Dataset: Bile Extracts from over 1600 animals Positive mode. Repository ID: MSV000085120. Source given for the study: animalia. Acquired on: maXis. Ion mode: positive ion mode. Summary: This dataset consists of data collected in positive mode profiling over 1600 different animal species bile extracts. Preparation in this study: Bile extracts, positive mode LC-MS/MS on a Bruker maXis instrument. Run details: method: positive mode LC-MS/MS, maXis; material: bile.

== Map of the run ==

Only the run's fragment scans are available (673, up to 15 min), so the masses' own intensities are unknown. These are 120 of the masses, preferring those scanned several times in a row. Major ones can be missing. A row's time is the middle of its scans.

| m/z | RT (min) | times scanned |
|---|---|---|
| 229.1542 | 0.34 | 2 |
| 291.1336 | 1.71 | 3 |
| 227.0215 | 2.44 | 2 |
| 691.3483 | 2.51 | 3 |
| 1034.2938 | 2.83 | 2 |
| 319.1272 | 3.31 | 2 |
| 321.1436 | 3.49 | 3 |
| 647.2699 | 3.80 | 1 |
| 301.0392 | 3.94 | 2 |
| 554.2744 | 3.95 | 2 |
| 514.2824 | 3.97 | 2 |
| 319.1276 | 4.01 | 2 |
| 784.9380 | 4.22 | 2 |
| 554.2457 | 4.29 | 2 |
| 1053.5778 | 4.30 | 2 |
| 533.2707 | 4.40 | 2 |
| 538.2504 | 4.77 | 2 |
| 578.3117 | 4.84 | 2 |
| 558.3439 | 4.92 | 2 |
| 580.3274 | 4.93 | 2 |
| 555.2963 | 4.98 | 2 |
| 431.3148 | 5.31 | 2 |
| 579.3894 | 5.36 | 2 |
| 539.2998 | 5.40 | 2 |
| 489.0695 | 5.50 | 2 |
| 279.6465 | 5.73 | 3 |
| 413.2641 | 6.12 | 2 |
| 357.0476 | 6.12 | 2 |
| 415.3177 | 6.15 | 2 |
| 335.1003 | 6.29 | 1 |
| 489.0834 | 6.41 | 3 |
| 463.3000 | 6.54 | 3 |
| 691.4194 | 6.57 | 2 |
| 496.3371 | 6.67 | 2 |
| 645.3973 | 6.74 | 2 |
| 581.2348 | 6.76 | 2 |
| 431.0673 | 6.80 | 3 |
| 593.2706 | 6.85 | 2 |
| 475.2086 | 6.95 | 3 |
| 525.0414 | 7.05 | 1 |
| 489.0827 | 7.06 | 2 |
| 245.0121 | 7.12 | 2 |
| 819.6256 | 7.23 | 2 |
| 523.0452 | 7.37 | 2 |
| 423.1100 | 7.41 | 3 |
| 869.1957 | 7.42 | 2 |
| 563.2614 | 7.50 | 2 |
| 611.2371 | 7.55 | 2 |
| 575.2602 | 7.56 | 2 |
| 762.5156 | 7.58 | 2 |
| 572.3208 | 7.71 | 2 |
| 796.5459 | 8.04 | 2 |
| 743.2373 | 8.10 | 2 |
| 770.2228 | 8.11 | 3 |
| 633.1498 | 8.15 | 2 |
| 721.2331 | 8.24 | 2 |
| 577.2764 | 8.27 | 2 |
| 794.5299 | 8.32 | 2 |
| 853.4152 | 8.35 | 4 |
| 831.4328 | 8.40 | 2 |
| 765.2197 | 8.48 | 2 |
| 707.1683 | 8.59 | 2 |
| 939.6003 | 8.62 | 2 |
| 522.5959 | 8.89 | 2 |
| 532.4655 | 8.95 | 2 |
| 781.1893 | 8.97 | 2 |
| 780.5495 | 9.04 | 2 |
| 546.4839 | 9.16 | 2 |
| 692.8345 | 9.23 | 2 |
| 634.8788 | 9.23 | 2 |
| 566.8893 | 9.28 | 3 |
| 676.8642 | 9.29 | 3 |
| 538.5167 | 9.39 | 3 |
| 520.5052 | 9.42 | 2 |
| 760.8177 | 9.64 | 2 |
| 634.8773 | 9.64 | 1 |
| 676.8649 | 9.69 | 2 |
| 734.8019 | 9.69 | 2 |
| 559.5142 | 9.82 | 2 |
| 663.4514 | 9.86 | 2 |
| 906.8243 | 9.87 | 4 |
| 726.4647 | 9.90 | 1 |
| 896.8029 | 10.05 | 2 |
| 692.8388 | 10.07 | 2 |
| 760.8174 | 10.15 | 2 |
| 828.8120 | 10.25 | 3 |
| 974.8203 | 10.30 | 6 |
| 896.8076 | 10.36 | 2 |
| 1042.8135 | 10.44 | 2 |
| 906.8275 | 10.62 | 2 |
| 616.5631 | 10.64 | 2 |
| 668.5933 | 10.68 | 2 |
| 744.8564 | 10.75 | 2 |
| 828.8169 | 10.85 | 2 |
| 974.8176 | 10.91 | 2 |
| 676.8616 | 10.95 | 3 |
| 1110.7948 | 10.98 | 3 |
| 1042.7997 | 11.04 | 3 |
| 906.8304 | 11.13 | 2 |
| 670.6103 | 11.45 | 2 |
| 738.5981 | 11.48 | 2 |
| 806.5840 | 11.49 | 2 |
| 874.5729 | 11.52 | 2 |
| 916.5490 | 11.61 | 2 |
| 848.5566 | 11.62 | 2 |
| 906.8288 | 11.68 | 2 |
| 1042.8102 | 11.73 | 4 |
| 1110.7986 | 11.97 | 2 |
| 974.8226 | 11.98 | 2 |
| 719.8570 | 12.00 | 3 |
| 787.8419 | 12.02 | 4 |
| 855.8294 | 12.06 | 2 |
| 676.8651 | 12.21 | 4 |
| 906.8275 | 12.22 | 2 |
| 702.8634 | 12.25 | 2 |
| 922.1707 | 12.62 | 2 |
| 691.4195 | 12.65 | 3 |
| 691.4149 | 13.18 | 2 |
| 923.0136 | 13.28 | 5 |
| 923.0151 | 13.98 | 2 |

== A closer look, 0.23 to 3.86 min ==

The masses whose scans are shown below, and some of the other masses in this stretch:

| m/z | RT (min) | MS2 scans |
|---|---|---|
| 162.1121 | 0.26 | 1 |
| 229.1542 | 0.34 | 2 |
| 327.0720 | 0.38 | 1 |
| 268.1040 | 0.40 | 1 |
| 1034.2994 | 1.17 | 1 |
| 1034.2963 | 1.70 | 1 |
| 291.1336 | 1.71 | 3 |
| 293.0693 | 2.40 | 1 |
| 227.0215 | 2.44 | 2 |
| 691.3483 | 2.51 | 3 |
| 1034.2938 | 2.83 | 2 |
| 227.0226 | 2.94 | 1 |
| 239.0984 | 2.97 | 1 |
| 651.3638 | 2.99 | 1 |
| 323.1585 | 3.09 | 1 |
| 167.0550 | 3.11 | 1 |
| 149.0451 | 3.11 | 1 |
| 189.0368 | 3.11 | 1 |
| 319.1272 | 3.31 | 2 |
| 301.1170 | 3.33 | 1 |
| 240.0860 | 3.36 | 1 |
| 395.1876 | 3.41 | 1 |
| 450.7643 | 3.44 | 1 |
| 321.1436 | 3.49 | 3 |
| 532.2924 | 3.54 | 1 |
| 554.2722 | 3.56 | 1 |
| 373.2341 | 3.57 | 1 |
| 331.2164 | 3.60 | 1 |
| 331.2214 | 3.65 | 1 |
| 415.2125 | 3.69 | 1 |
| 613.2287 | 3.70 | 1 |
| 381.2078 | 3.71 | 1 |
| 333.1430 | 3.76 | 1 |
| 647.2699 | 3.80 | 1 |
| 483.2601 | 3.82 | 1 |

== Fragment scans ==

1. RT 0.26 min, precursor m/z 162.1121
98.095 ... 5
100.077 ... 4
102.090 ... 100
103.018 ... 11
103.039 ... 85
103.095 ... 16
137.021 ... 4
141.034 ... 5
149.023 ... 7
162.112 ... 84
The ion is C7H16NO3+. Estimated probability 1.00. Likely class: Organonitrogen compounds.
Annotated peaks:
100.077: C5H10NO+ (loss of C2H6O2)
102.090: C5H12NO+ (loss of C2H4O2)
103.039: C4H7O3+ (loss of C3H9N)
162.112: C7H16NO3+ (precursor)

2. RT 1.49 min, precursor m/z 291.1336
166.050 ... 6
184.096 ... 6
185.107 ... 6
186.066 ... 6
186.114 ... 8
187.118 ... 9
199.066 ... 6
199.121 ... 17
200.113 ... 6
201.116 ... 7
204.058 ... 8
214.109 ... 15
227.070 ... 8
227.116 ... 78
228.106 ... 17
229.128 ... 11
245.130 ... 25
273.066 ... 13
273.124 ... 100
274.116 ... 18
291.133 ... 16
Ion C15H19N2O4+, likely [M+H]+ of C15H18N2O4; structure open. Estimated probability 0.89.
Annotated peaks:
166.050: C8H8NO3+
184.096: C9H14NO3+
185.107: C12H13N2+
186.114: C9H16NO3+
199.121: C13H15N2+ (loss of C2H4O4)
214.109: C10H16NO4+ (loss of C5H3N)
227.070: C14H11O3+
227.116: C14H15N2O+ (loss of CH2O2 + H2O)
245.130: C14H17N2O2+ (loss of CH2O2)
273.124: C15H17N2O3+ (loss of H2O)
291.133: C15H19N2O4+ (precursor)

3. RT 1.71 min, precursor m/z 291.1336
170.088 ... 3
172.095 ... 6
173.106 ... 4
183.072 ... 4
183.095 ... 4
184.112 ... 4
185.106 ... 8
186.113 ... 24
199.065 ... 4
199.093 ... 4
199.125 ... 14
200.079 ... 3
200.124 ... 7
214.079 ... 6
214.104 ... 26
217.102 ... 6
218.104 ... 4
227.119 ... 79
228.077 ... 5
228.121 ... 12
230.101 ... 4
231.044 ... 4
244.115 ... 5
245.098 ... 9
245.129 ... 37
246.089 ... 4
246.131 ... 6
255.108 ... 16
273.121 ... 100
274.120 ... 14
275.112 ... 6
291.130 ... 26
Ion C15H19N2O4+, likely [M+H]+ of C15H18N2O4; structure open. Estimated probability 0.90.
Annotated peaks:
172.095: C8H14NO3+
185.106: C12H13N2+
186.113: C9H16NO3+
227.119: C14H15N2O+ (loss of CH2O2 + H2O)
245.129: C14H17N2O2+ (loss of CH2O2)
273.121: C15H17N2O3+ (loss of H2O)

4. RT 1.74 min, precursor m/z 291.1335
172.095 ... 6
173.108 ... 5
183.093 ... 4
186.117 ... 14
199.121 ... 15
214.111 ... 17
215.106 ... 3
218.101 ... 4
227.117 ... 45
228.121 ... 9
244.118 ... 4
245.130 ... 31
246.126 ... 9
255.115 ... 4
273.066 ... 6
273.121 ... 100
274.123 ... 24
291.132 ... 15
Ion C15H19N2O4+, likely [M+H]+ of C15H18N2O4; structure open. Estimated probability 0.91.
Annotated peaks:
172.095: C8H14NO3+
173.108: C11H13N2+
183.093: C12H11N2+
199.121: C13H15N2+ (loss of C2H4O4)
227.117: C14H15N2O+ (loss of CH2O2 + H2O)
245.130: C14H17N2O2+ (loss of CH2O2)
273.121: C15H17N2O3+ (loss of H2O)
291.132: C15H19N2O4+ (precursor)

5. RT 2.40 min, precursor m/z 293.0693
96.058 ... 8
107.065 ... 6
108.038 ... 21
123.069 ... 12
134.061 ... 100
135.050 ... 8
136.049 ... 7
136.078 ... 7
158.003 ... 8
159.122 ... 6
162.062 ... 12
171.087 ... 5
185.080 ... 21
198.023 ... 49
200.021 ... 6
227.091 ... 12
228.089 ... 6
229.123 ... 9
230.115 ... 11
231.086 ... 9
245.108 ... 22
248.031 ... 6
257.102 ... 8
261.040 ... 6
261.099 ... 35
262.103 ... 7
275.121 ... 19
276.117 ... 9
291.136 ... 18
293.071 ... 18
Tentatively N4-Acetylsulfadiazine, CC(=O)Nc1ccc(S(=O)(=O)Nc2ncccn2)cc1 (C12H12N4O3S, [M+H]+). Estimated probability 0.58. Likely class: Benzene and substituted derivatives.
Annotated peaks:
134.061: C8H8NO+
136.049: C6H6N3O+
185.080: C10H9N4+
198.023: C8H8NO3S+ (loss of C4H5N3)
227.091: C12H11N4O+ (loss of H2O2S)
231.086: C11H11N4O2+ (loss of CH2OS)
261.099: C12H13N4O3+ (loss of S)
293.071: C12H13N4O3S+ (precursor)
Structure candidates for C12H12N4O3S [M+H]+, most likely first:
N4-Acetylsulfadiazine, CC(=O)Nc1ccc(S(=O)(=O)Nc2ncccn2)cc1 0.58
N-[4-(pyrimidin-4-ylsulfamoyl)phenyl]acetamide, CC(=O)Nc1ccc(S(=O)(=O)Nc2ccncn2)cc1 0.03
other 0.39

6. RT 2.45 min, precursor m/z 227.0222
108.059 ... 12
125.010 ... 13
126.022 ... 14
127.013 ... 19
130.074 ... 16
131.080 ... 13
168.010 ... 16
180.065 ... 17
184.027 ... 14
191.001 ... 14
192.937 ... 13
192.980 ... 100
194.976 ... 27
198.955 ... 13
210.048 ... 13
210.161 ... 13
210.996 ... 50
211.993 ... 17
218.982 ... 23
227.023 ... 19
Likely inorganic or metal-containing ion. A better scan would help confirm this. Estimated probability 0.78.

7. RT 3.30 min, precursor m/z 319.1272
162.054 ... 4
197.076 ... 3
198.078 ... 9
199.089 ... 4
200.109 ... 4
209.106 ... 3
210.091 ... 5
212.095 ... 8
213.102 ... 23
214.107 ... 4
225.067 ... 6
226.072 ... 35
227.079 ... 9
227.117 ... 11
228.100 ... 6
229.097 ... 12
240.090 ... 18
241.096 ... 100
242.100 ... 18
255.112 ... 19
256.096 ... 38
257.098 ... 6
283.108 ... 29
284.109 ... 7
Ion C16H19N2O5+, likely [M+H]+ of C16H18N2O5; structure open. Estimated probability 0.94.
Annotated peaks:
210.091: C14H12NO+
213.102: C13H13N2O+
225.067: C13H9N2O2+
226.072: C10H12NO5+ (loss of C6H7N)
227.117: C14H15N2O+ (loss of C2H4O4)
228.100: C14H14NO2+ (loss of C2H5NO3)
229.097: C13H13N2O2+ (loss of C3H6O3)
241.096: C14H13N2O2+ (loss of C2H6O3)
255.112: C15H15N2O2+ (loss of CH2O2 + H2O)
256.096: C15H14NO3+ (loss of CH5NO2)
283.108: C16H15N2O3+ (loss of 2 H2O)
Structure candidates for C16H18N2O5 [M+H]+, most likely first:
C=CC1=C(C)C(O)(C=C2NC(=O)C(CCC(=O)O)=C2C)NC1=O 0.10
C=CC1=C(C)C(=O)NC1(O)C=C1NC(=O)C(CCC(=O)O)=C1C 0.08
C=CC1=C(C)C(=O)NC1=CC1(O)NC(=O)C(CCC(=O)O)=C1C 0.05
other 0.77

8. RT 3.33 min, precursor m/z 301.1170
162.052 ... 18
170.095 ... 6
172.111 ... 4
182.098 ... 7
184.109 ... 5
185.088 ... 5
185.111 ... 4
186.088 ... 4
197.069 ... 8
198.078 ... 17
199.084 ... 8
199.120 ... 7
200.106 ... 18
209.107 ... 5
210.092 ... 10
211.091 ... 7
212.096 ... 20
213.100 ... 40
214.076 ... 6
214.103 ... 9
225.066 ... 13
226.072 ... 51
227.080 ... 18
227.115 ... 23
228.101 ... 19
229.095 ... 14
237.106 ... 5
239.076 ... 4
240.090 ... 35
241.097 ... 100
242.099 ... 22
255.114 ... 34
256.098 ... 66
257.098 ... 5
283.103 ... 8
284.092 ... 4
Elutes with scan 7, and together they fit one molecule, C16H18N2O5, as [M+H]+ there and [M+H-H2O]+ here. The ion is then C16H17N2O4+.
Annotated peaks:
170.095: C12H12N+
200.106: C13H14NO+
209.107: C14H13N2+ (loss of C2H4O4)
210.092: C14H12NO+ (loss of C2H5NO3)
225.066: C13H9N2O2+ (loss of C3H8O2)
227.080: C13H11N2O2+ (loss of C3H6O2)
228.101: C14H14NO2+ (loss of C2H3NO2)
229.095: C13H13N2O2+ (loss of C3H4O2)
241.097: C14H13N2O2+ (loss of C2H4O2)
255.114: C15H15N2O2+ (loss of CH2O2)
256.098: C15H14NO3+ (loss of CH3NO)

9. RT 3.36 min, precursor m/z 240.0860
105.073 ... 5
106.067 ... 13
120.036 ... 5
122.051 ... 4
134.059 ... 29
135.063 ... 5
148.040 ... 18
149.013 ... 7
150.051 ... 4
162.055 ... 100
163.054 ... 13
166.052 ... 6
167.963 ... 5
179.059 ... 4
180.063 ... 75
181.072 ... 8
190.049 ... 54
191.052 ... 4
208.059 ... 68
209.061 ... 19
Ion C11H14NO5+, likely [M+H]+ of C11H13NO5; structure open. Estimated probability 0.97.
Annotated peaks:
134.059: C8H8NO+
148.040: C8H6NO2+ (loss of C3H8O3)
162.055: C9H8NO2+ (loss of C2H6O3)
190.049: C10H8NO3+
208.059: C10H10NO4+ (loss of CH4O)

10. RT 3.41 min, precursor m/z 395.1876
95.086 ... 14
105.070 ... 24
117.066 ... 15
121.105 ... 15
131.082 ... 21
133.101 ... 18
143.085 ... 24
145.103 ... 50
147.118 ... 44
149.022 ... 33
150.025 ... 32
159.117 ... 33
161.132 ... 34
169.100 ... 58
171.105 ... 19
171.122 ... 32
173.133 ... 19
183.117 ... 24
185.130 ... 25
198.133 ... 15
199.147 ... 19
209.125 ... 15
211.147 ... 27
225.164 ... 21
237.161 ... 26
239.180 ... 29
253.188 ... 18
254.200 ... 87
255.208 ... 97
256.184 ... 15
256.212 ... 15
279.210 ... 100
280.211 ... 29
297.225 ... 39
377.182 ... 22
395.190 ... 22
Ion formula probably C21H31O5S+. Estimated probability 0.80.
Annotated peaks:
95.086: C7H11+
105.070: C8H9+
133.101: C10H13+
143.085: C11H11+
145.103: C8H17S+
149.022: C8H5O3+
159.117: C12H15+
161.132: C12H17+
169.100: C13H13+
171.122: C10H19S+
173.133: C13H17+
183.117: C14H15+
199.147: C15H19+
211.147: C16H19+
225.164: C17H21+
237.161: C18H21+
255.208: C19H27+
395.190: C21H31O5S+ (precursor)

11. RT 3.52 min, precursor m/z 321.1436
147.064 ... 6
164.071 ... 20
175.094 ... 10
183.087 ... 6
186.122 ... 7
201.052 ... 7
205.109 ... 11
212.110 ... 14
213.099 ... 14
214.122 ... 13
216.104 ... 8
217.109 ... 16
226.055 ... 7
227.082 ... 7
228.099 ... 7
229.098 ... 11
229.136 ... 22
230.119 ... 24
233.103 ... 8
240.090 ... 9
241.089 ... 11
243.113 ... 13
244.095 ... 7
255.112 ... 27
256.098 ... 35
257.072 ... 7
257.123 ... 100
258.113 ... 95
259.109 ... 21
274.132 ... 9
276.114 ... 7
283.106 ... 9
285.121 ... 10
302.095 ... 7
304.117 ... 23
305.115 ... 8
Ion C16H21N2O5+, likely [M+H]+ of C16H20N2O5; structure open. Estimated probability 0.75.
Annotated peaks:
147.064: C6H11O4+
164.071: C9H10NO2+
201.052: C12H9O3+
214.122: C14H16NO+
227.082: C13H11N2O2+
229.098: C13H13N2O2+ (loss of C3H8O3)
230.119: C14H16NO2+ (loss of C2H5NO3)
243.113: C14H15N2O2+ (loss of C2H6O3)
244.095: C14H14NO3+ (loss of C2H7NO2)
255.112: C15H15N2O2+
256.098: C15H14NO3+
258.113: C15H16NO3+ (loss of CH5NO2)
259.109: C14H15N2O3+ (loss of C2H6O2)
285.121: C16H17N2O3+ (loss of 2 H2O)
304.117: C16H18NO5+ (loss of NH3)
305.115: C15H17N2O5+ (loss of CH4)

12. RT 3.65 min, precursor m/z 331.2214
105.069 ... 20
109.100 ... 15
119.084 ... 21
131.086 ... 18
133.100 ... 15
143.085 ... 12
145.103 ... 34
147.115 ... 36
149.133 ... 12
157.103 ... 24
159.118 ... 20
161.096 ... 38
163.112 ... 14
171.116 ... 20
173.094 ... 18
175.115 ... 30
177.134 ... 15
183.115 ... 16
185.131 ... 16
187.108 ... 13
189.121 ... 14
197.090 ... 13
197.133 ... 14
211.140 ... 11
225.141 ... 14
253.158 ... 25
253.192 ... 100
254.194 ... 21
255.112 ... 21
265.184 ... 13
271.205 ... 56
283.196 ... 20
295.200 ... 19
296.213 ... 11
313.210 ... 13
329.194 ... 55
Losses from the precursor: H2O to 313.210, 2 H2O to 295.200. Fragments with one fitting formula: 159.118 C12H15+, 149.133 C11H17+, 131.086 C10H11+.

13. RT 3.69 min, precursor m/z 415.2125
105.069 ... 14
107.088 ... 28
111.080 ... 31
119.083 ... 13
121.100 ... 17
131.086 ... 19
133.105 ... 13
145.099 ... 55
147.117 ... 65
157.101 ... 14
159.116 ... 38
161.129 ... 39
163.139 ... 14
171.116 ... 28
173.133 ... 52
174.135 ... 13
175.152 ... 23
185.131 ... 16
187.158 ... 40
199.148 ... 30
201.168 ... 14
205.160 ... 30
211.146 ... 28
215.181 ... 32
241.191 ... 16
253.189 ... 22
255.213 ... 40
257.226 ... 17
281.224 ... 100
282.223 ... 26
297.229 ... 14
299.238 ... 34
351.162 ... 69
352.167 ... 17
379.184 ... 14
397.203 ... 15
Losses from the precursor: H2O to 397.203. Fragments with one fitting formula: 173.133 C13H17+, 157.101 C12H13+, 147.117 C11H15+, 131.086 C10H11+.

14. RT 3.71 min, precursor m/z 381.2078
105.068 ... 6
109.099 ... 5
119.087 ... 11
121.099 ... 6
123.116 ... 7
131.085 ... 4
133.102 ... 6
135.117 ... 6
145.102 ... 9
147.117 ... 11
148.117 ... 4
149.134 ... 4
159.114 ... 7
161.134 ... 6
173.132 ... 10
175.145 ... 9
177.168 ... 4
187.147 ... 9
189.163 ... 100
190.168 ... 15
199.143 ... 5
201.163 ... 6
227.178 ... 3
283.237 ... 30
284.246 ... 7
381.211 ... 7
Ion formula probably C21H33O4S+. Estimated probability 0.74. Likely class: Steroids and steroid derivatives.
Annotated peaks:
105.068: C8H9+
119.087: C9H11+
123.116: C9H15+
131.085: C10H11+
133.102: C10H13+
135.117: C10H15+
145.102: C11H13+
147.117: C11H15+
161.134: C12H17+
173.132: C13H17+
187.147: C14H19+
189.163: C14H21+
201.163: C15H21+
381.211: C21H33O4S+ (precursor)

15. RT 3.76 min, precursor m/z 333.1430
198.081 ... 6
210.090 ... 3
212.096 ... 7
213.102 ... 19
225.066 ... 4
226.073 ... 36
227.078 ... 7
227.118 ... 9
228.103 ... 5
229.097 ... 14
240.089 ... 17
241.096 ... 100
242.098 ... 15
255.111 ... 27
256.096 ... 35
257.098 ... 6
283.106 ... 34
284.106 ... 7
Ion C17H21N2O5+, likely [M+H]+ of C17H20N2O5; structure open. Estimated probability 0.93.
Annotated peaks:
213.102: C13H13N2O+
227.118: C14H15N2O+
228.103: C14H14NO2+
229.097: C13H13N2O2+
241.096: C14H13N2O2+ (loss of C3H8O3)
255.111: C15H15N2O2+ (loss of C2H6O3)
256.096: C15H14NO3+ (loss of C2H7NO2)
283.106: C16H15N2O3+

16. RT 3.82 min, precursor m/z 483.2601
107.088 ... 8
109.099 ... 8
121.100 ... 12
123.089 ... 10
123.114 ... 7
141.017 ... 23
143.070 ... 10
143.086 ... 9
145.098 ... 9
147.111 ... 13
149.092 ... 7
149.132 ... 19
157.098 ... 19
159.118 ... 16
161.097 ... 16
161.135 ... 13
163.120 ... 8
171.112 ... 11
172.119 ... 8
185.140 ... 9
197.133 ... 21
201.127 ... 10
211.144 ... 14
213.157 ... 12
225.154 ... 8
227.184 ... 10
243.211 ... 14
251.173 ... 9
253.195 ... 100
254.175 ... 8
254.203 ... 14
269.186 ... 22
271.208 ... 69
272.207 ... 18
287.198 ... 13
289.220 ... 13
Fragments with one fitting formula: 149.132 C11H17+, 147.111 C6H15N2O2+.

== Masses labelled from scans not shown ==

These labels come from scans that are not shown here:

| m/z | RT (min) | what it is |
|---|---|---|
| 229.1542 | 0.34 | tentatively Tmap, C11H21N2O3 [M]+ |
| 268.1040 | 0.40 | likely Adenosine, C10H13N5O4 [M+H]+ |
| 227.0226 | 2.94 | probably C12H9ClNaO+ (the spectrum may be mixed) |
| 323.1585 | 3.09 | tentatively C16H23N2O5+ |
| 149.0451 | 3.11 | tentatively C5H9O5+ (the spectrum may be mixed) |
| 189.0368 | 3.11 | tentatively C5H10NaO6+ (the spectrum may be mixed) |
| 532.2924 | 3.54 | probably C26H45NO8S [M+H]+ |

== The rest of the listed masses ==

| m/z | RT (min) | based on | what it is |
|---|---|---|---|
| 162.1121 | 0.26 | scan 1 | C7H16NO3+ |
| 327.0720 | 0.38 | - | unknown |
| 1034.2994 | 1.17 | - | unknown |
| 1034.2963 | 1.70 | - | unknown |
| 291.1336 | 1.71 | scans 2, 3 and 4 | probably C15H18N2O4 [M+H]+ |
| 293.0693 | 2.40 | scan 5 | tentatively N4-Acetylsulfadiazine, C12H12N4O3S [M+H]+ |
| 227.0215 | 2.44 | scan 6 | probably an inorganic or metal-containing ion |
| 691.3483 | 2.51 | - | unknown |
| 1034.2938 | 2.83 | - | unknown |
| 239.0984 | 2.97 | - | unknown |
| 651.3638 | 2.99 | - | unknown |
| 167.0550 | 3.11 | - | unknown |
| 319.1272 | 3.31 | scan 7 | probably C16H18N2O5 [M+H]+ |
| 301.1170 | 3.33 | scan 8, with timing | probably [M+H-H2O]+ of the molecule that gives 319.1272 (C16H18N2O5) |
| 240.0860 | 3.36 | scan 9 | probably C11H13NO5 [M+H]+ |
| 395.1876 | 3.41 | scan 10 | tentatively C21H31O5S+ |
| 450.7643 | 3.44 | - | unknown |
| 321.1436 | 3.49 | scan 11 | probably C16H20N2O5 [M+H]+ |
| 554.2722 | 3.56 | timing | probably [M+Na]+ of the molecule that gives 532.2924 (C26H45NO8S) |
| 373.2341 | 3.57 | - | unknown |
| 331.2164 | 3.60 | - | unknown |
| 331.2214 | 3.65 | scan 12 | unknown |
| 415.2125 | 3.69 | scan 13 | unknown |
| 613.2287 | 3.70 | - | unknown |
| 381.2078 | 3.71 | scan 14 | tentatively C21H33O4S+ |
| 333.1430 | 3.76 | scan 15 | probably C17H20N2O5 [M+H]+ |
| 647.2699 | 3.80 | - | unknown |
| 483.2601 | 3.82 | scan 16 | unknown |

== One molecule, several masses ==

- At 3.31 min, 2 masses probably come from one molecule, C16H18N2O5: 319.1272 [M+H]+ and 301.1170 [M+H-H2O]+.
- At 3.54 min, 2 masses probably come from one molecule, C26H45NO8S: 532.2924 [M+H]+ and 554.2722 [M+Na]+.